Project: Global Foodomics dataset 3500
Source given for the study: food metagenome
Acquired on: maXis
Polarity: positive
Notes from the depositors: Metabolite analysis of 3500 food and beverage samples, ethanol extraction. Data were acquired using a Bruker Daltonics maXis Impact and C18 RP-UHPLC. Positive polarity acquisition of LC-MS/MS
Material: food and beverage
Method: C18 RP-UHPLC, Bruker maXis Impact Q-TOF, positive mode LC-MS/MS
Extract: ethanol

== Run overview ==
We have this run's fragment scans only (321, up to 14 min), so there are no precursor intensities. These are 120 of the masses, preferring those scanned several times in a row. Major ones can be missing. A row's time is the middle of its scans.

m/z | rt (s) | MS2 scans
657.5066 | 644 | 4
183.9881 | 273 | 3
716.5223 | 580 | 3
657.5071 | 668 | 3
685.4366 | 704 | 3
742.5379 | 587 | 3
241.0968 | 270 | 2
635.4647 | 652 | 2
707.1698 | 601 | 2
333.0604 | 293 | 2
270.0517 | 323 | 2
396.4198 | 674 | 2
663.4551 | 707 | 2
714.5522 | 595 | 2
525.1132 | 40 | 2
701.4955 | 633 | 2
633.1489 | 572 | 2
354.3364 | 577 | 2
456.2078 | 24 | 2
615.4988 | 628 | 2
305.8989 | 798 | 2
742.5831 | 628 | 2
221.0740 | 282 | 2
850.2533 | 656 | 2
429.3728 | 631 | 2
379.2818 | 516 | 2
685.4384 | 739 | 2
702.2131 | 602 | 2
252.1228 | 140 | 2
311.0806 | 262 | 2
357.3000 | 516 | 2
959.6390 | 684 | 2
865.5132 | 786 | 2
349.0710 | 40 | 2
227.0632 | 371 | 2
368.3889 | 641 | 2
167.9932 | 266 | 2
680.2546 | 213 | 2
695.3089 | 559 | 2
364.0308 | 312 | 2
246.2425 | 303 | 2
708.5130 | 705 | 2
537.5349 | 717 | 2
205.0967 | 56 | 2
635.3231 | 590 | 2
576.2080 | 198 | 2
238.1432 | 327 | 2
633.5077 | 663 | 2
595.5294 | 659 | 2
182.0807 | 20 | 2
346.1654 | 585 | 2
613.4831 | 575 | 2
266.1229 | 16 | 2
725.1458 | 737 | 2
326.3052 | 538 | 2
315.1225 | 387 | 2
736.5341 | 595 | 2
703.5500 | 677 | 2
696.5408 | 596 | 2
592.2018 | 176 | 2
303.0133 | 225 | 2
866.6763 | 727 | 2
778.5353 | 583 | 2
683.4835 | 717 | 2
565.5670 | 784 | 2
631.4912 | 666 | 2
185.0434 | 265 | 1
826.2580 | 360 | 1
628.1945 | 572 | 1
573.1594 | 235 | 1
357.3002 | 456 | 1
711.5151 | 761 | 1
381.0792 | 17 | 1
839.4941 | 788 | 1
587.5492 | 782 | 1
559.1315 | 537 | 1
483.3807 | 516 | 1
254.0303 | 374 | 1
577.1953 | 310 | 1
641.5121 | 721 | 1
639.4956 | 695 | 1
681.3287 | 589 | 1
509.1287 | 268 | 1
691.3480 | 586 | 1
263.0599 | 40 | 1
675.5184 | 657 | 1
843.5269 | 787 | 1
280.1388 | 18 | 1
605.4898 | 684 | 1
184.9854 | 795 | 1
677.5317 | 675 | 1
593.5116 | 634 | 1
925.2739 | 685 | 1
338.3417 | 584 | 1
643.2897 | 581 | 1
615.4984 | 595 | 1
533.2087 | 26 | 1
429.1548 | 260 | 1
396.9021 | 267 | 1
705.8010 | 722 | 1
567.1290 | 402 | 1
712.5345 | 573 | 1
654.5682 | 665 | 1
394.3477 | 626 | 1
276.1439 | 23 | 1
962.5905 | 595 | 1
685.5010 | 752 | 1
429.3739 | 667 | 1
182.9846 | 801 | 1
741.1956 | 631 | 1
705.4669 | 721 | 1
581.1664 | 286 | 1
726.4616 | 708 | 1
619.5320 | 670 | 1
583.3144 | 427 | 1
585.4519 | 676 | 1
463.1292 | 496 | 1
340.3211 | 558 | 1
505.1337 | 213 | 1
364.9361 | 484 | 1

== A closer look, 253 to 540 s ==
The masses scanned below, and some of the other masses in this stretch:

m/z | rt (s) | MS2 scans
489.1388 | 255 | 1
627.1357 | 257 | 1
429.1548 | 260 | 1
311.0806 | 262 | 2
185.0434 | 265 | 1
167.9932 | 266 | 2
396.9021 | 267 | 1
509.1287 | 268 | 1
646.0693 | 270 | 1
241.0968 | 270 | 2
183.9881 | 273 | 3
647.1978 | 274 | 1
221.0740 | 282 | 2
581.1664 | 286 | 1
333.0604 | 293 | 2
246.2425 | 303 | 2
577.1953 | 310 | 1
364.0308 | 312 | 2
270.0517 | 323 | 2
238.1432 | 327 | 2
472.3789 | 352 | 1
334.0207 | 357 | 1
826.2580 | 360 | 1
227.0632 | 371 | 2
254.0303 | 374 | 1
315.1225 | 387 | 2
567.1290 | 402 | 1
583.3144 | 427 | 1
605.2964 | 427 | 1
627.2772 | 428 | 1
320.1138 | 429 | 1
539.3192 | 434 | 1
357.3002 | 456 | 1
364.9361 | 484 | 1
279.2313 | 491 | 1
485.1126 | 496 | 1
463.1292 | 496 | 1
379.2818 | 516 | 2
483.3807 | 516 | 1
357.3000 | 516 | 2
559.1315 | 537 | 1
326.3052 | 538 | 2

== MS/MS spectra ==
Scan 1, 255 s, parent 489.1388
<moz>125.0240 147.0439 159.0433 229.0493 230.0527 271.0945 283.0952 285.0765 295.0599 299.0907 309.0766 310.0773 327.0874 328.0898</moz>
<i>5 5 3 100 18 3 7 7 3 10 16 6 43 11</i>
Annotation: Losses from the precursor: C6H10O5 to 327.0874, C6H12O6 to 309.0766. C24H25O11+; most likely C24H24O11 as [M+H]+. No structure assigned. This scan alone may not settle the call.
Chance of each structure for C24H24O11 [M+H]+:
Acetylglycitin, COc1cc2c(=O)c(-c3ccc(O)cc3)coc2cc1OC1OC(COC(C)=O)C(O)C(O)C1O 0.08
COc1ccc(-c2cc(=O)c3c(O)cc(OC4OC(COC(C)=O)C(O)C(O)C4O)cc3o2)cc1 0.05
none of these 0.87

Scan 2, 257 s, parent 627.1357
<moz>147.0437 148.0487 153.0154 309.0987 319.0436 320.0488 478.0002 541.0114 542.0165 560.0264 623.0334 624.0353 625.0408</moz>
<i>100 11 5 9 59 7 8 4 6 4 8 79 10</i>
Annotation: C30H27O15+; most likely C30H26O15 as [M+H]+. No structure assigned.
Chance of each structure for C30H26O15 [M+H]+:
O=C(C=Cc1ccc(O)cc1)OCC1OC(Oc2cc3oc(-c4ccc(O)c(O)c4)c(O)c(=O)c3c(O)c2O)C(O)C(O)C1O 0.06
O=C(C=Cc1ccc(O)cc1)OCC1OC(Oc2cc(-c3oc4cc(O)cc(O)c4c(=O)c3O)cc(O)c2O)C(O)C(O)C1O 0.04
none of these 0.90

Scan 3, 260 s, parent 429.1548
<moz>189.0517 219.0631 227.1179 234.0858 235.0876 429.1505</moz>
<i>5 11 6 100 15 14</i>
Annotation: C21H26NaO8+; most likely C21H26O8 as [M+Na]+. No structure assigned.

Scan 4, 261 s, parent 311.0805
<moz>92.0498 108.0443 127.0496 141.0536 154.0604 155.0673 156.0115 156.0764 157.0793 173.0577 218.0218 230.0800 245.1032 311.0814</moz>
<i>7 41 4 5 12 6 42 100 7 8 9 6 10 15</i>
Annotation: Likely Sulfadimethoxine, COc1cc(NS(=O)(=O)c2ccc(N)cc2)nc(OC)n1 (C12H14N4O4S, [M+H]+). Class: Benzene and substituted derivatives.
Chance of each structure for C12H14N4O4S [M+H]+:
Sulfadimethoxine, COc1cc(NS(=O)(=O)c2ccc(N)cc2)nc(OC)n1 0.79
sulphamoprine, COc1cc(OC)nc(NS(=O)(=O)c2ccc(N)cc2)n1 0.09
Sulfadoxine, COc1ncnc(NS(=O)(=O)c2ccc(N)cc2)c1OC 0.05
none of these 0.07

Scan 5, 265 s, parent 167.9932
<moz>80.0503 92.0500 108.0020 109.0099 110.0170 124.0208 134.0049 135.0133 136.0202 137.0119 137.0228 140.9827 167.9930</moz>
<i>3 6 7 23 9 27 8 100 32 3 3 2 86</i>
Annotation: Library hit: 2-Mercaptobenzothiazole; C7H5NS2; [M+H]+; S=c1[nH]c2ccccc2s1.

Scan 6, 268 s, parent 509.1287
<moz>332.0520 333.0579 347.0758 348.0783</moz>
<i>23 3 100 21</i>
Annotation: C23H25O13+; most likely C23H24O13 as [M+H]+. No structure assigned. Class: Flavonoids.

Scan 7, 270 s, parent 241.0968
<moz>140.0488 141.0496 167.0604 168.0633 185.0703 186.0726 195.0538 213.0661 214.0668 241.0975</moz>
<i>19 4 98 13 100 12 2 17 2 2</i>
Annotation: Losses from the precursor: C2H4 to 213.0661. Tentatively CCOC(=O)c1cc2c(cn1)[nH]c1ccccc12 (C14H12N2O2, [M+H]+). Class: Indoles and derivatives.
Chance of each structure for C14H12N2O2 [M+H]+:
CCOC(=O)c1cc2c(cn1)[nH]c1ccccc12 0.70
1-Ethoxycarbonyl-beta-carboline, CCOC(=O)c1nccc2c1[nH]c1ccccc12 0.14
none of these 0.16

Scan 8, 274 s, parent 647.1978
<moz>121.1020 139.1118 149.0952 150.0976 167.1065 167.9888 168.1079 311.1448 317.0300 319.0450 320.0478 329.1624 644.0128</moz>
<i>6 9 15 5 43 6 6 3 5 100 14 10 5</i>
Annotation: C31H35O15+; most likely C31H34O15 as [M+H]+. No structure assigned. Class: Flavonoids.
Chance of each structure for C31H34O15 [M+H]+:
CC(C)(O)C1CC=C(C(=O)OCC2OC(Oc3cc4oc(-c5ccc(O)c(O)c5)c(O)c(=O)c4c(O)c3O)C(O)C(O)C2O)CC1 (in silico) 0.07
CC(C)(O)C1CC=C(C(=O)OCC2OC(Oc3cc(O)c4c(=O)c(O)c(-c5ccc(O)c(O)c5)oc4c3O)C(O)C(O)C2O)CC1 (in silico) 0.03
none of these 0.90

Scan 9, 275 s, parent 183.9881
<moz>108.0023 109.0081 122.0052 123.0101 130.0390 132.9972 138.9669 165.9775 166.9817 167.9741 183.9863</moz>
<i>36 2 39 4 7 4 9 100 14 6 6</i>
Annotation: Losses from the precursor: H2O to 165.9775. Tentatively 2-hydroxysulfanyl-1,3-benzothiazole, OSc1nc2ccccc2s1 (C7H5NOS2, [M+H]+).
Chance of each structure for C7H5NOS2 [M+H]+:
2-hydroxysulfanyl-1,3-benzothiazole, OSc1nc2ccccc2s1 0.60
none of these 0.40

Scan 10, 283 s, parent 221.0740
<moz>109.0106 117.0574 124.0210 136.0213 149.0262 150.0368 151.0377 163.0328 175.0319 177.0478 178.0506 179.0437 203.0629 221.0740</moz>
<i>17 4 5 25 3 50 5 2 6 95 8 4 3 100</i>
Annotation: Neutral formula C11H12N2OS ([M+H]+); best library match 2-(4-Morpholinyl)benzothiazole, SMILES c1ccc2sc(N3CCOCC3)nc2c1.

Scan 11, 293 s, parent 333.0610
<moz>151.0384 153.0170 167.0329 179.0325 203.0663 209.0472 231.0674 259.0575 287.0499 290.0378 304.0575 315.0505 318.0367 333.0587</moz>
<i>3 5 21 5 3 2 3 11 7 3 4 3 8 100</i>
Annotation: Ion formula C16H13O8+; adduct and structure open. Class: Flavonoids.

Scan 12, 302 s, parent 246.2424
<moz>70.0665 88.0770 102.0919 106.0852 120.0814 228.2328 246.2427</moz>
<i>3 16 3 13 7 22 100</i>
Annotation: Ion formula C14H32NO2+; adduct and structure open.

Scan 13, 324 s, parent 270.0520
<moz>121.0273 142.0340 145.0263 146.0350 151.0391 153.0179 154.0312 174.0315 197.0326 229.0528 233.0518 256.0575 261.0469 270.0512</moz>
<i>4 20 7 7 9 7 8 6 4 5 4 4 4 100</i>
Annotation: Formula only (level 4): C8H10F3N3O2S, [M+H]+.

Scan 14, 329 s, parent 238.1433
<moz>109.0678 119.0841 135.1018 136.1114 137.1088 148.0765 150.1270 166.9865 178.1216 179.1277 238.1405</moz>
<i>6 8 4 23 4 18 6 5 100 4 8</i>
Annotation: Losses from the precursor: C2H4O2 to 178.1216. C13H20NO3+; most likely C13H19NO3 as [M+H]+. No structure assigned.

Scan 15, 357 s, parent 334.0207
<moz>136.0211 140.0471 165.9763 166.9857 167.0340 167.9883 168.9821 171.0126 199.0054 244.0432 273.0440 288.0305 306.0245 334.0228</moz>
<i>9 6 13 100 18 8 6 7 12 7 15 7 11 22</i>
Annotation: Losses from the precursor: CO to 306.0245. Best ion formula, uncertain: C15H12NO4S2+.
Chance of each structure for C15H11NO4S2 [M+H]+:
O=C(CS(=O)c1nc2ccccc2s1)c1ccc(O)c(O)c1 0.39
O=C(CSc1nc2ccccc2s1)OCC(=O)c1ccco1 0.07
none of these 0.54

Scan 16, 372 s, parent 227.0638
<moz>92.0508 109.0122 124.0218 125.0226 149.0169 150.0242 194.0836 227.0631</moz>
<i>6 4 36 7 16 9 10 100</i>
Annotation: Losses from the precursor: C6H6 to 149.0169. Tentatively N-phenyl-1,3-benzothiazol-2-amine, c1ccc(Nc2nc3ccccc3s2)cc1 (C13H10N2S, [M+H]+). Class: Benzothiazoles.
Chance of each structure for C13H10N2S [M+H]+:
N-phenyl-1,3-benzothiazol-2-amine, c1ccc(Nc2nc3ccccc3s2)cc1 0.55
none of these 0.45

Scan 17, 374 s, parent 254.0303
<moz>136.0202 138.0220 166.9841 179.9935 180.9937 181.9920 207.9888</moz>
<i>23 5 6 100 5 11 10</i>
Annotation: Likely ethyl 2-(1,3-benzothiazol-2-ylsulfanyl)acetate, CCOC(=O)CSc1nc2ccccc2s1 (C11H11NO2S2, [M+H]+). Class: Benzothiazoles.
Chance of each structure for C11H11NO2S2 [M+H]+:
ethyl 2-(1,3-benzothiazol-2-ylsulfanyl)acetate, CCOC(=O)CSc1nc2ccccc2s1 0.74
none of these 0.26

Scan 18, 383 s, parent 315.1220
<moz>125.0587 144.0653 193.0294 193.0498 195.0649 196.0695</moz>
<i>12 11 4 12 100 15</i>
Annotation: C18H19O5+; most likely C18H18O5 as [M+H]+. No structure assigned.
Chance of each structure for C18H18O5 [M+H]+:
5,4'-dihydroxy-6,8-di-C-methyl-7-methoxy-flavanone, COc1c(C)c(O)c2c(c1C)OC(c1ccc(O)cc1)CC2=O 0.17
none of these 0.83

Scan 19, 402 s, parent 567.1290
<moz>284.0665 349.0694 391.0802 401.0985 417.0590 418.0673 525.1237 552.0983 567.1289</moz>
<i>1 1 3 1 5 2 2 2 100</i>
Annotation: [M+H]+ of C32H22O10; a weak lead is putraflavone, COc1ccc(-c2cc(=O)c3c(O)cc(O)c(-c4cc(-c5cc(=O)c6c(O)cc(OC)cc6o5)ccc4O)c3o2)cc1 or something close to it. Class: Flavonoids.
Chance of each structure for C32H22O10 [M+H]+:
putraflavone, COc1ccc(-c2cc(=O)c3c(O)cc(O)c(-c4cc(-c5cc(=O)c6c(O)cc(OC)cc6o5)ccc4O)c3o2)cc1 0.21
none of these 0.79

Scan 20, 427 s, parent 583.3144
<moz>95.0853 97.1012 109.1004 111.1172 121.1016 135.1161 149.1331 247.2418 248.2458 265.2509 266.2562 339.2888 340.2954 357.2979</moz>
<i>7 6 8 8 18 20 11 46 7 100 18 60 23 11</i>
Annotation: C27H51O11S+; most likely C27H50O11S as [M+H]+. No structure assigned. Class: Glycerolipids.

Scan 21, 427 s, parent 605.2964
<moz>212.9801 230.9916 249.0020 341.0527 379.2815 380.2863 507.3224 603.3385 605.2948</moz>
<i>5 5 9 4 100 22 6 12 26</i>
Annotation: Comes out with scan 20, and together they fit one molecule, C27H50O11S, as [M+H]+ there and [M+Na]+ here. That would make the ion C27H50NaO11S+.

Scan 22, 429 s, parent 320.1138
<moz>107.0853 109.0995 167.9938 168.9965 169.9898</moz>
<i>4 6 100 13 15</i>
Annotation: Best ion formula, uncertain: C17H22NOS2+.

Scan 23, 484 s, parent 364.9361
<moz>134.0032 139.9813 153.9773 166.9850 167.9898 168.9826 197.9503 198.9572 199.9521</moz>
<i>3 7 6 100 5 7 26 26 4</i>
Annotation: Reads as inorganic or metal-containing ion.

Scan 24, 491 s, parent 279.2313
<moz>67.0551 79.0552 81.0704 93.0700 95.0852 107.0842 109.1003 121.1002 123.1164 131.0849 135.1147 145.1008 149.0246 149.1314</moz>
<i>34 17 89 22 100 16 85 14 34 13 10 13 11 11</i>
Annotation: Likely the lipid FA 18:3 (C18H30O2, [M+H]+).

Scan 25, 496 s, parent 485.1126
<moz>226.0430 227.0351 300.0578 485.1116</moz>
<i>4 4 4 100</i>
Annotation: Ion formula C23H21F3N2NaO3S+; adduct and structure open. This ion alone may not settle the call.

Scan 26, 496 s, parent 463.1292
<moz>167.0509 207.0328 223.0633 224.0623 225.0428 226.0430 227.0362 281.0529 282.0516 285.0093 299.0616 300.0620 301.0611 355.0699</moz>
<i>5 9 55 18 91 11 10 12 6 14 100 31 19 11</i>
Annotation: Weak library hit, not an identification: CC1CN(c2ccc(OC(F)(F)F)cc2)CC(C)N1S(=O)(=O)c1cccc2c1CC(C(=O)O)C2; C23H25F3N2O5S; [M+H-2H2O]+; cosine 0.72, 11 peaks.

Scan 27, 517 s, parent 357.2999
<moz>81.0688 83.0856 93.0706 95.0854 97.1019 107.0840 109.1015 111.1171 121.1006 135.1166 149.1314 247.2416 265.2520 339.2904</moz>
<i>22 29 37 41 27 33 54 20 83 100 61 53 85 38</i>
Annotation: [M+H]+ of MG 18:1, C21H40O4; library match, given at the level the spectrum supports.

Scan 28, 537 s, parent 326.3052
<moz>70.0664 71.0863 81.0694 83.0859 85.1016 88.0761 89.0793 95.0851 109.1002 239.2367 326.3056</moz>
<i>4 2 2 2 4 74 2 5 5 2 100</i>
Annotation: Ion formula C20H40NO2+; adduct and structure open.

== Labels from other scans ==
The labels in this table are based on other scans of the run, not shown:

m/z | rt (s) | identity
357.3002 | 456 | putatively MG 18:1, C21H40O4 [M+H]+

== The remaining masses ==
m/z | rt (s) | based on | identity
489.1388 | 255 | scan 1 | probably C24H24O11 [M+H]+
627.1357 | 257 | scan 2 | probably C30H26O15 [M+H]+
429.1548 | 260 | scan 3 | probably C21H26O8 [M+Na]+
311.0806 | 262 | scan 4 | likely Sulfadimethoxine, C12H14N4O4S [M+H]+, often an added standard
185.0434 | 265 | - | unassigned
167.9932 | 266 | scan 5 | putatively 2-Mercaptobenzothiazole, C7H5NS2 [M+H]+, usually a lab contaminant
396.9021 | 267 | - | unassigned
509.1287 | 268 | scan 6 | probably C23H24O13 [M+H]+
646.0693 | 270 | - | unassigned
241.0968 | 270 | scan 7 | tentatively CCOC(=O)c1cc2c(cn1)[nH]c1ccccc12, C14H12N2O2 [M+H]+
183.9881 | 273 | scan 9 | tentatively 2-hydroxysulfanyl-1,3-benzothiazole, C7H5NOS2 [M+H]+, usually a lab contaminant
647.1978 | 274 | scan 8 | probably C31H34O15 [M+H]+
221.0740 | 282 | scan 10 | putatively 2-(4-Morpholinyl)benzothiazole, C11H12N2OS [M+H]+, usually a lab contaminant
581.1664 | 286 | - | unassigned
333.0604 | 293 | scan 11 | C16H13O8+
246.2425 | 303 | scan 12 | C14H32NO2+
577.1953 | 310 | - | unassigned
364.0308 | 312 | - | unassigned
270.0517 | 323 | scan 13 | probably C8H10F3N3O2S [M+H]+
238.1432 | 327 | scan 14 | probably C13H19NO3 [M+H]+
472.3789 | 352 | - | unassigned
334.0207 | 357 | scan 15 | tentatively C15H12NO4S2+
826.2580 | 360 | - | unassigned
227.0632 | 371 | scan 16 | tentatively N-phenyl-1,3-benzothiazol-2-amine, C13H10N2S [M+H]+, usually a lab contaminant
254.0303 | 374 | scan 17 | likely ethyl 2-(1,3-benzothiazol-2-ylsulfanyl)acetate, C11H11NO2S2 [M+H]+
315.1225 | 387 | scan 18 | probably C18H18O5 [M+H]+
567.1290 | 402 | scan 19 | tentatively putraflavone or an isomer, C32H22O10 [M+H]+
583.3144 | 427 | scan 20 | probably C27H50O11S [M+H]+
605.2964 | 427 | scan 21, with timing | probably [M+Na]+ of the molecule that gives 583.3144 (C27H50O11S)
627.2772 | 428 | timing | probably [M+2Na-H]+ of the molecule that gives 583.3144 (C27H50O11S)
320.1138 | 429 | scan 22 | tentatively C17H22NOS2+
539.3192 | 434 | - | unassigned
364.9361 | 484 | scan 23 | probably an inorganic or metal-containing ion
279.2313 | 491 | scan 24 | likely FA 18:3, C18H30O2 [M+H]+
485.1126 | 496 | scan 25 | probably C23H21F3N2NaO3S+
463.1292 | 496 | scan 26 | unassigned
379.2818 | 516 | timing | probably [M+Na]+ of the molecule that gives 357.3000 (putatively MG 18:1)
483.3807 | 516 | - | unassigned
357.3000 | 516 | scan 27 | putatively MG 18:1, C21H40O4 [M+H]+
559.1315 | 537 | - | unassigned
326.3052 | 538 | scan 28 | C20H40NO2+

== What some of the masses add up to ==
- At 427 s, 3 masses probably come from one molecule, C27H50O11S: 583.3144 [M+H]+, 605.2964 [M+Na]+ and 627.2772 [M+2Na-H]+.
- At 516 s, 2 masses probably come from one molecule, putatively MG 18:1 (C21H40O4): 357.3000 [M+H]+ and 379.2818 [M+Na]+.